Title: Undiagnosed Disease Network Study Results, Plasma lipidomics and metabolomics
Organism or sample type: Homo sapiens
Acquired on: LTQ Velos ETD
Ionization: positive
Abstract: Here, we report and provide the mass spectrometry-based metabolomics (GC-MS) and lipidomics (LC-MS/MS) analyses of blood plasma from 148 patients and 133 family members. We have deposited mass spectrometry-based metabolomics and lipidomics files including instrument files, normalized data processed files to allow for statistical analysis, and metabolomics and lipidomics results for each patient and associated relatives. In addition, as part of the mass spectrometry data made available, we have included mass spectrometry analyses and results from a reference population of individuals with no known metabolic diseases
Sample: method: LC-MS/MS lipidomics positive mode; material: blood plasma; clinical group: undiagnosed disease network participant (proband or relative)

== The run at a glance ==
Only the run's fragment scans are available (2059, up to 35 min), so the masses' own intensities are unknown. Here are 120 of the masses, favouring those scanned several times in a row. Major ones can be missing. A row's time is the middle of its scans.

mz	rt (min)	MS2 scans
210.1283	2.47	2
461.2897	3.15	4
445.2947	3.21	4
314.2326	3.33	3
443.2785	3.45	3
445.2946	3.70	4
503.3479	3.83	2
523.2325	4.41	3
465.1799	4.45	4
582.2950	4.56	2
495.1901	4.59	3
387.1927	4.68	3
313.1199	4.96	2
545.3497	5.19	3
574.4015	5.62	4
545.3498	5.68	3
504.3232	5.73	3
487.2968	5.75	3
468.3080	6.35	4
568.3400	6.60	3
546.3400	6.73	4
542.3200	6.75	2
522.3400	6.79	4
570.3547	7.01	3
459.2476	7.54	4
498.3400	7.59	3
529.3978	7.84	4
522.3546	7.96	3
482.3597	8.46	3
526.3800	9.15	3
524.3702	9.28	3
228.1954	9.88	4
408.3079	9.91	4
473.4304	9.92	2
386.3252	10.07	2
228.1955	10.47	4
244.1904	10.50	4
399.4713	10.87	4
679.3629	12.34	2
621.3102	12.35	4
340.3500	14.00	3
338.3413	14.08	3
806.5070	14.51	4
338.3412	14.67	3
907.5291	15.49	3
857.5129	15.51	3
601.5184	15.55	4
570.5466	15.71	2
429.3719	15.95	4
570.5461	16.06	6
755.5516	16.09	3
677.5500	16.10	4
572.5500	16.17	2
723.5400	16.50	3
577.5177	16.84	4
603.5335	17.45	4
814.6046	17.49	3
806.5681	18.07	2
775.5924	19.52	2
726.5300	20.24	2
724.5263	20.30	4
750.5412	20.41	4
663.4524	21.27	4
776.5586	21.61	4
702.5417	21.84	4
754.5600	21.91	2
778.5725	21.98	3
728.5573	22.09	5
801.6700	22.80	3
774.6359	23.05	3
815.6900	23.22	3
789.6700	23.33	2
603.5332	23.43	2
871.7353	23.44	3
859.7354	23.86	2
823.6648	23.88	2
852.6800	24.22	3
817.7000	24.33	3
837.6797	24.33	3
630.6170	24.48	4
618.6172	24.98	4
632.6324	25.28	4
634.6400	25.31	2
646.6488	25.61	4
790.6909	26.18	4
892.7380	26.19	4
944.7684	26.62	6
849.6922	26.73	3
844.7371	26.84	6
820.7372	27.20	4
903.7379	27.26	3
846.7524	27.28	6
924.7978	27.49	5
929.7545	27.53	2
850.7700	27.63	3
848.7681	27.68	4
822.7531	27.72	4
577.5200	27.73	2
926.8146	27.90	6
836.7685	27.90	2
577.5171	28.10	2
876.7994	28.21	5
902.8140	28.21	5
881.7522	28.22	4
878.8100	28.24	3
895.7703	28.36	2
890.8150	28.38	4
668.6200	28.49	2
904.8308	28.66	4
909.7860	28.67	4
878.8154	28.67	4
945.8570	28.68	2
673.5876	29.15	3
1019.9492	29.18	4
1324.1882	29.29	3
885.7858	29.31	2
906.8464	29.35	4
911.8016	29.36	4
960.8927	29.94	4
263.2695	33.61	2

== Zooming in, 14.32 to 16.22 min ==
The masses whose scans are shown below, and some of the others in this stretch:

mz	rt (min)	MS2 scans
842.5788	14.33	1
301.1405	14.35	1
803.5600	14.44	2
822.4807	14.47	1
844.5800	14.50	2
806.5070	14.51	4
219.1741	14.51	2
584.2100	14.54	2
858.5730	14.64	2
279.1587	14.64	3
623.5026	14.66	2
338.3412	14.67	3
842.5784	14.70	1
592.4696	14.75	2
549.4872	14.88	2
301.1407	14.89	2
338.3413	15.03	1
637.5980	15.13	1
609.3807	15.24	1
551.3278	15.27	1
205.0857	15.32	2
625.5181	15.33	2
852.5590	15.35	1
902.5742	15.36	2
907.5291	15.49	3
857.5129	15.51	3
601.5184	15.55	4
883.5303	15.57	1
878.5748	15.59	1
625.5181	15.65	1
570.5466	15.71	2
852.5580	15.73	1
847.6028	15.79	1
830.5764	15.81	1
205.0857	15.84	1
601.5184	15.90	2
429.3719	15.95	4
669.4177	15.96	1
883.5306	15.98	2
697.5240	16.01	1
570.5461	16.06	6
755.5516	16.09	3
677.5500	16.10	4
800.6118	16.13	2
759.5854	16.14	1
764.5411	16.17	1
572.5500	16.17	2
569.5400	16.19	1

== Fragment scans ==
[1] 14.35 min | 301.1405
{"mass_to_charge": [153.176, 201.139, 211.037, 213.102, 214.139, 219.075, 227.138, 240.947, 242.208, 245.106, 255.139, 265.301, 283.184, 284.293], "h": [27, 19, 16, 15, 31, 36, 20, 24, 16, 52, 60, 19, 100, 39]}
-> The ion is C16H22NaO4+. This ion alone may not settle the call. Some main peaks are unassigned, so the spectrum may be mixed.

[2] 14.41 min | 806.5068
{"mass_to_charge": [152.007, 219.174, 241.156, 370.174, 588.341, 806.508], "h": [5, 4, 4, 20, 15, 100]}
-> [M+Na]+ of C48H69N3O6; a weak lead is CC(C)Cc1cc(Cn2c(=O)n(Cc3cc(CC(C)C)c(O)c(C(C)(C)C)c3)c(=O)n(Cc3cc(CC(C)C)c(O)c(C(C)(C)C)c3)c2=O)cc(C(C)(C)C)c1O or something close to it. Confidence 0.51.
Fragment ions: 152.007: C3H3N3NaO3+; 219.174: C15H23O+; 241.156: C15H22NaO+; 370.174: C18H25N3NaO4+; 588.341: C33H47N3NaO5+; 806.508: C48H69N3NaO6+ (precursor)

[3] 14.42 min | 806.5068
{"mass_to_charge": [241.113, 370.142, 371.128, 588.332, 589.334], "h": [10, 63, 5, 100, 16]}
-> C48H69N3NaO6+; most likely C48H69N3O6 as [M+Na]+. No structure assigned. Confidence 0.75. Likely class: Benzene and substituted derivatives. This scan alone may not settle the call.
Fragment ions: 371.128: C24H19O4+; 588.332: C36H46NO6+

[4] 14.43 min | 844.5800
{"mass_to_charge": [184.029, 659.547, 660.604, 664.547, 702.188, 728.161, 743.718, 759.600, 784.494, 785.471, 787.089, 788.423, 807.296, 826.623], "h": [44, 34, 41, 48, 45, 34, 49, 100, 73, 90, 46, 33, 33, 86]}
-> Best ion formula, uncertain: C49H83NO8P+. This scan alone may not settle the call. Some main peaks are unassigned, so the spectrum may be mixed.

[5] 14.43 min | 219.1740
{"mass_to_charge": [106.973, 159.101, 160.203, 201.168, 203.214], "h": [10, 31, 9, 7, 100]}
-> Best ion formula, uncertain: C15H23O+. This scan alone may not settle the call. Some main peaks are unassigned, so the spectrum may be mixed.

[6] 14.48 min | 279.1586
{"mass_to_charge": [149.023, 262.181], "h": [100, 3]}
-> C16H23O4+; most likely C16H22O4 as [M+H]+. No structure assigned. Confidence 0.86. Likely class: Benzene and substituted derivatives.
Fragment ions: 149.023: C8H5O3+

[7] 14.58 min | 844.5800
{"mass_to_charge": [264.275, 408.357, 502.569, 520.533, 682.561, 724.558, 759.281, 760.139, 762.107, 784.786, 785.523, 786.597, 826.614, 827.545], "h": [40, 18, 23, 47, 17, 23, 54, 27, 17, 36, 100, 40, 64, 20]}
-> Best ion formula, uncertain: C49H83NO8P+. This scan alone may not settle the call.

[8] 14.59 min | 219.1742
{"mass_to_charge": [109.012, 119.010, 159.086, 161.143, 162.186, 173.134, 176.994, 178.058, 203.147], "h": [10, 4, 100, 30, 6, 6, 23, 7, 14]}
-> Best ion formula, uncertain: C15H23O+. This scan alone may not settle the call. Some main peaks are unassigned, so the spectrum may be mixed.

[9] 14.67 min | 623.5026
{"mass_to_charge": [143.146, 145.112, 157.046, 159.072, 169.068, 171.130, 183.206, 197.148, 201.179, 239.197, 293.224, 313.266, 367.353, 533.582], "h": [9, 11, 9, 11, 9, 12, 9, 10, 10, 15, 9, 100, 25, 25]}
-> The ion is C41H67O4+. This scan alone may not settle the call. Some main peaks are unassigned, so the spectrum may be mixed.

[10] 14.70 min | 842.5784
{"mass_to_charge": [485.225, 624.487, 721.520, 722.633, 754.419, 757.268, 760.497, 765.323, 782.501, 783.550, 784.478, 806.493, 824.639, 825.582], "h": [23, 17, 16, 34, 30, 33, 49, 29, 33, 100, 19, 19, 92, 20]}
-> Best ion formula, uncertain: C50H76N5O6+. This ion alone may not settle the call.

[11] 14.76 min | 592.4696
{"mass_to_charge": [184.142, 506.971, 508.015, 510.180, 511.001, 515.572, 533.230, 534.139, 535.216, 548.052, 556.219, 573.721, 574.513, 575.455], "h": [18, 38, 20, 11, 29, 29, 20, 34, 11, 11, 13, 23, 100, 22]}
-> The ion is C32H67NO6P+. This scan alone may not settle the call. Some main peaks are unassigned, so the spectrum may be mixed.

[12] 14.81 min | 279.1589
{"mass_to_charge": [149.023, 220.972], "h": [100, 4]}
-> C16H23O4+; most likely C16H22O4 as [M+H]+. No structure assigned. Confidence 0.98. Likely class: Benzene and substituted derivatives.
Fragment ions: 149.023: C8H5O3+

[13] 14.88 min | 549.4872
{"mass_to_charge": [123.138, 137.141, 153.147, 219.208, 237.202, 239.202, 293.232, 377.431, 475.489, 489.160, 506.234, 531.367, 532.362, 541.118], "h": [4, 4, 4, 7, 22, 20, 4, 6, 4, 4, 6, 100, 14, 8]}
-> The ion is C35H65O4+. This scan alone may not settle the call. Some main peaks are unassigned, so the spectrum may be mixed.

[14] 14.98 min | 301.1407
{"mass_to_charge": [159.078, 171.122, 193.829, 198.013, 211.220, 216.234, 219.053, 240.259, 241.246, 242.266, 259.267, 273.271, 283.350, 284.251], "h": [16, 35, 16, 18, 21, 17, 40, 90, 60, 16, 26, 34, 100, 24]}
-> Best ion formula, uncertain: C16H22NaO4+. This scan alone may not settle the call. Some main peaks are unassigned, so the spectrum may be mixed.

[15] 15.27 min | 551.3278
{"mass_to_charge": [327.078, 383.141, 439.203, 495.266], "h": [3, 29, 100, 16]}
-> [M+H]+ of C34H47O4P; best candidate, uncertain: bis(2,4-ditert-butylphenyl) phenyl phosphate, CC(C)(C)c1ccc(OP(=O)(Oc2ccccc2)Oc2ccc(C(C)(C)C)cc2C(C)(C)C)c(C(C)(C)C)c1. Confidence 0.55. Likely class: Organic phosphoric acids and derivatives.
Fragment ions: 383.141: C22H24O4P+; 439.203: C26H32O4P+; 495.266: C30H40O4P+ (C4H8 lost)
Ranked candidates for C34H47O4P [M+H]+: bis(2,4-ditert-butylphenyl) phenyl phosphate, CC(C)(C)c1ccc(OP(=O)(Oc2ccccc2)Oc2ccc(C(C)(C)C)cc2C(C)(C)C)c(C(C)(C)C)c1 (0.55); other (0.45)

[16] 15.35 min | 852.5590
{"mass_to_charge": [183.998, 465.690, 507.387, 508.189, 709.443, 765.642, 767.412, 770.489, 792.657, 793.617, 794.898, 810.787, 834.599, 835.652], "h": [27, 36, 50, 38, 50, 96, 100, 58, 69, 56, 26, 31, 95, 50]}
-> Best ion formula, uncertain: C43H83NO13P+. This ion alone may not settle the call. Some main peaks are unassigned, so the spectrum may be mixed.

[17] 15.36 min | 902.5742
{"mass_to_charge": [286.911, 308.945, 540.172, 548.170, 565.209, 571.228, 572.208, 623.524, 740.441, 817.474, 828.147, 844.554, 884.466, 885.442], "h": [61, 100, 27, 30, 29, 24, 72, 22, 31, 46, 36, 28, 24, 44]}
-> Best ion formula, uncertain: C47H85NO13P+. This ion alone may not settle the call.

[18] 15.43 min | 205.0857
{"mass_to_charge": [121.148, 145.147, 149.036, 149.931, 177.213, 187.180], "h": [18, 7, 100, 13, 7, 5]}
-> Best ion formula, uncertain: C12H13O3+. This scan alone may not settle the call. Some main peaks are unassigned, so the spectrum may be mixed.

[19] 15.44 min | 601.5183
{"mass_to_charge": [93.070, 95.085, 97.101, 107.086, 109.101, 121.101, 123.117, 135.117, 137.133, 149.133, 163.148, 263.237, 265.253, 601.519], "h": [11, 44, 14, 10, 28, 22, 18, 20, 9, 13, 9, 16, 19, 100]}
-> C39H69O4+; most likely C39H70O5 as [M+H-H2O]+. No structure assigned. Confidence 0.84.
Fragment ions: 93.070: C7H9+; 95.085: C7H11+; 97.101: C7H13+; 107.086: C8H11+; 109.101: C8H13+; 121.101: C9H13+; 123.117: C9H15+; 135.117: C10H15+; 137.133: C10H17+; 149.133: C11H17+; 163.148: C12H19+; 263.237: C18H31O+; 265.253: C18H33O+; 601.519: C39H69O4+ (precursor)

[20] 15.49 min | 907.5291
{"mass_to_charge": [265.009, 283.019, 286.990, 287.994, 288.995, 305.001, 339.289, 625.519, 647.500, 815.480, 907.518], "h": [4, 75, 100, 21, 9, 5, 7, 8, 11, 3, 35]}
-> Likely the lipid PI 38:5 (C47H81O13P, [M+Na]+). This scan alone may not settle the call. Confidence 0.73.
Fragment ions: 283.019: C6H13NaO9P+; 339.289: C21H39O3+; 625.519: C41H69O4+

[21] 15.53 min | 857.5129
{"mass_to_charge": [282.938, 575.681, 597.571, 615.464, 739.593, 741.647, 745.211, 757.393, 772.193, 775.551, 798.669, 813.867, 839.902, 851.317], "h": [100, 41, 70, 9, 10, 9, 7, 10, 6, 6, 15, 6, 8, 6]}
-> The ion is C43H79NaO13P+. This scan alone may not settle the call.

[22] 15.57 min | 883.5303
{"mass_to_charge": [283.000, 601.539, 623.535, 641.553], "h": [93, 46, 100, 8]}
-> Best ion formula, uncertain: C47H80O13P+. This scan alone may not settle the call. Confidence 0.83.
Fragment ions: 283.000: C11H8O7P+; 601.539: C36H73O6+

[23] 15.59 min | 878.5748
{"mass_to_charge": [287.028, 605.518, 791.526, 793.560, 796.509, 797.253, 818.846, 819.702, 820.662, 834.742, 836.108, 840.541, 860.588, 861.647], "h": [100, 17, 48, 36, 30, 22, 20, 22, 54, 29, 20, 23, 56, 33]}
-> Best ion formula, uncertain: C45H85NO13P+. This ion alone may not settle the call.

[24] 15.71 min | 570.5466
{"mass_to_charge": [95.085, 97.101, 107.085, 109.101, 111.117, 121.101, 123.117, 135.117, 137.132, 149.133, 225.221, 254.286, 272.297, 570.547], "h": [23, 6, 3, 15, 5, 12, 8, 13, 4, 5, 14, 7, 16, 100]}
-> Small ions: 149.133 C11H17+, 137.132 C10H17+, 135.117 C10H15+, 123.117 C9H15+, 121.101 C9H13+, 111.117 C8H15+, 109.101 C8H13+, 107.085 C8H11+, 97.101 C7H13+, 95.085 C7H11+.

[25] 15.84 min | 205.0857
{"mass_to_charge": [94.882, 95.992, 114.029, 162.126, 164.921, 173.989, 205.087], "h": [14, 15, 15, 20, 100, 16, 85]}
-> Likely inorganic or metal-containing ion. This scan alone may not settle the call. Confidence 0.78.

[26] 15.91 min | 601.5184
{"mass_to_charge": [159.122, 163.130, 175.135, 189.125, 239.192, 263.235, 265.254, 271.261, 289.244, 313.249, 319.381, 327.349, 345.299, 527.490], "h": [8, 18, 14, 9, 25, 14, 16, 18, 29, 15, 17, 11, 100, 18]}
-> Best ion formula, uncertain: C39H69O4+.

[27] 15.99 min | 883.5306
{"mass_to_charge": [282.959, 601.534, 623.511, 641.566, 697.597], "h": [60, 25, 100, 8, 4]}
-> C45H81NaO13P+; most likely C45H81O13P as [M+Na]+. No structure assigned. This scan alone may not settle the call. Confidence 0.90.

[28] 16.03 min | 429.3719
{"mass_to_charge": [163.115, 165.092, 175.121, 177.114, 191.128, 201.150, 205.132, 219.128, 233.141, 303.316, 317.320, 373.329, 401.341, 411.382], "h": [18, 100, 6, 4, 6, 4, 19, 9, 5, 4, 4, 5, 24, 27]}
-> The ion is C29H49O2+. This scan alone may not settle the call.

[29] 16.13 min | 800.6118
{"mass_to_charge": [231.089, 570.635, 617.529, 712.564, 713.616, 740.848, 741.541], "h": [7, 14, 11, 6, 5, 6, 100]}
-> Best ion formula, uncertain: C45H87NO8P+. This scan alone may not settle the call. Confidence 0.60.
Fragment ions: 617.529: C43H69O2+; 712.564: C41H79NO6P+ (C4H8O2 lost); 741.541: C42H78O8P+ (C3H9N lost)

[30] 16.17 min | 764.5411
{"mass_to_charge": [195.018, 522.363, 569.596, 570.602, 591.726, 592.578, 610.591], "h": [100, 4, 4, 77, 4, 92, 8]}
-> Best ion formula, uncertain: C40H79NO10P+. This scan alone may not settle the call.

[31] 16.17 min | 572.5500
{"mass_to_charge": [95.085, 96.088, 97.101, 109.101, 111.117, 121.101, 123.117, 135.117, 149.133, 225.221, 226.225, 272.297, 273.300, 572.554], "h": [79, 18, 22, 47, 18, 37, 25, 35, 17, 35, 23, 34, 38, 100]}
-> Small ions: 149.133 C11H17+, 135.117 C10H15+, 123.117 C9H15+, 121.101 C9H13+, 111.117 C8H15+, 109.101 C8H13+, 97.101 C7H13+, 95.085 C7H11+.

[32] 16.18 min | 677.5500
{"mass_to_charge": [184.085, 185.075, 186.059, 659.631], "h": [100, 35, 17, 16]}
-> Best ion formula, uncertain: C37H76N2O6P+. What was isolated is the M+2 isotope of that ion. Confidence 0.59.

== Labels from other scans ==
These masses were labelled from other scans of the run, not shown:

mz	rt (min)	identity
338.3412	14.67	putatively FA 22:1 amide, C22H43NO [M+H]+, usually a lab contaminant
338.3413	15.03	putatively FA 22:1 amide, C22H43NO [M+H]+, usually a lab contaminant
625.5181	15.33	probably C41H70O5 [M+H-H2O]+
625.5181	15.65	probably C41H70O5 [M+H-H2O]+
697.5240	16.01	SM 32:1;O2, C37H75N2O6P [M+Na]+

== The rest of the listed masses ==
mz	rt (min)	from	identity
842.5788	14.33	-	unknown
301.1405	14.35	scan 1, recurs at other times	probably C16H22NaO4+ (the spectrum may be mixed) (perhaps background, or a peak's tail)
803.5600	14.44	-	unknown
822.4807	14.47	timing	probably [M+K]+ of the molecule that gives 806.5070 (C48H69N3O6), usually a lab contaminant
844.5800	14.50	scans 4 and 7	tentatively C49H83NO8P+ (the spectrum may be mixed)
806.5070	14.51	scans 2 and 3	tentatively CC(C)Cc1cc(Cn2c(=O)n(Cc3cc(CC(C)C)c(O)c(C(C)(C)C)c3)c(=O)n(Cc3cc(CC(C)C)c(O)c(C(C)(C)C)c3)c2=O)cc(C(C)(C)C)c1O or an isomer, C48H69N3O6 [M+Na]+, usually a lab contaminant
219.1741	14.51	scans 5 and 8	tentatively C15H23O+ (the spectrum may be mixed)
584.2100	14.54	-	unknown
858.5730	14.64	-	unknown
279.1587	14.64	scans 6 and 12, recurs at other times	probably C16H22O4 [M+H]+ (perhaps background, or a peak's tail)
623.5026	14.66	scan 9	probably C41H67O4+ (the spectrum may be mixed)
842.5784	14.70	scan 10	tentatively C50H76N5O6+
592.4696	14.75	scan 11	probably C32H67NO6P+ (the spectrum may be mixed)
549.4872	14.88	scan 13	probably C35H65O4+ (the spectrum may be mixed)
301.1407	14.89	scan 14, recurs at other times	tentatively C16H22NaO4+ (the spectrum may be mixed) (perhaps background, or a peak's tail)
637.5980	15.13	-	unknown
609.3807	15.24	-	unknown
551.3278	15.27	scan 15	tentatively bis(2,4-ditert-butylphenyl) phenyl phosphate, C34H47O4P [M+H]+, usually a lab contaminant
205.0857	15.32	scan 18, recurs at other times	tentatively C12H13O3+ (the spectrum may be mixed) (perhaps background, or a peak's tail)
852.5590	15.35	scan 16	tentatively C43H83NO13P+ (the spectrum may be mixed)
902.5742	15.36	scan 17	tentatively C47H85NO13P+
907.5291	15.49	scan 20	likely PI 38:5, C47H81O13P [M+Na]+
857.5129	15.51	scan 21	probably C43H79NaO13P+
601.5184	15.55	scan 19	probably C39H70O5 [M+H-H2O]+
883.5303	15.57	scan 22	tentatively C47H80O13P+
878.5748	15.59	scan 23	tentatively C45H85NO13P+
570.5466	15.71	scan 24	unknown
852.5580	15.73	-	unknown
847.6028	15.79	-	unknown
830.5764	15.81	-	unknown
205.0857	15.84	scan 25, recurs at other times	probably an inorganic or metal-containing ion (perhaps background, or a peak's tail)
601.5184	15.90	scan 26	tentatively C39H69O4+
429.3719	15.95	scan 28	probably C29H49O2+
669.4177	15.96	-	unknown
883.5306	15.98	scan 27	probably C45H81O13P [M+Na]+
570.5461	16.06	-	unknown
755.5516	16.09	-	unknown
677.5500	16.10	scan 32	perhaps an isotope peak of C37H76N2O6P+
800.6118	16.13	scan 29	tentatively C45H87NO8P+
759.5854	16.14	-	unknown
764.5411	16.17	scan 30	tentatively C40H79NO10P+
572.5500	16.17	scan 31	unknown
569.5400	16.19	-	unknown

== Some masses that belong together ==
- At 14.51 min, 2 masses probably come from one molecule, tentatively CC(C)Cc1cc(Cn2c(=O)n(Cc3cc(CC(C)C)c(O)c(C(C)(C)C)c3)c(=O)n(Cc3cc(CC(C)C)c(O)c(C(C)(C)C)c3)c2=O)cc(C(C)(C)C)c1O or an isomer (C48H69N3O6), usually a lab contaminant: 806.5070 [M+Na]+ and 822.4807 [M+K]+.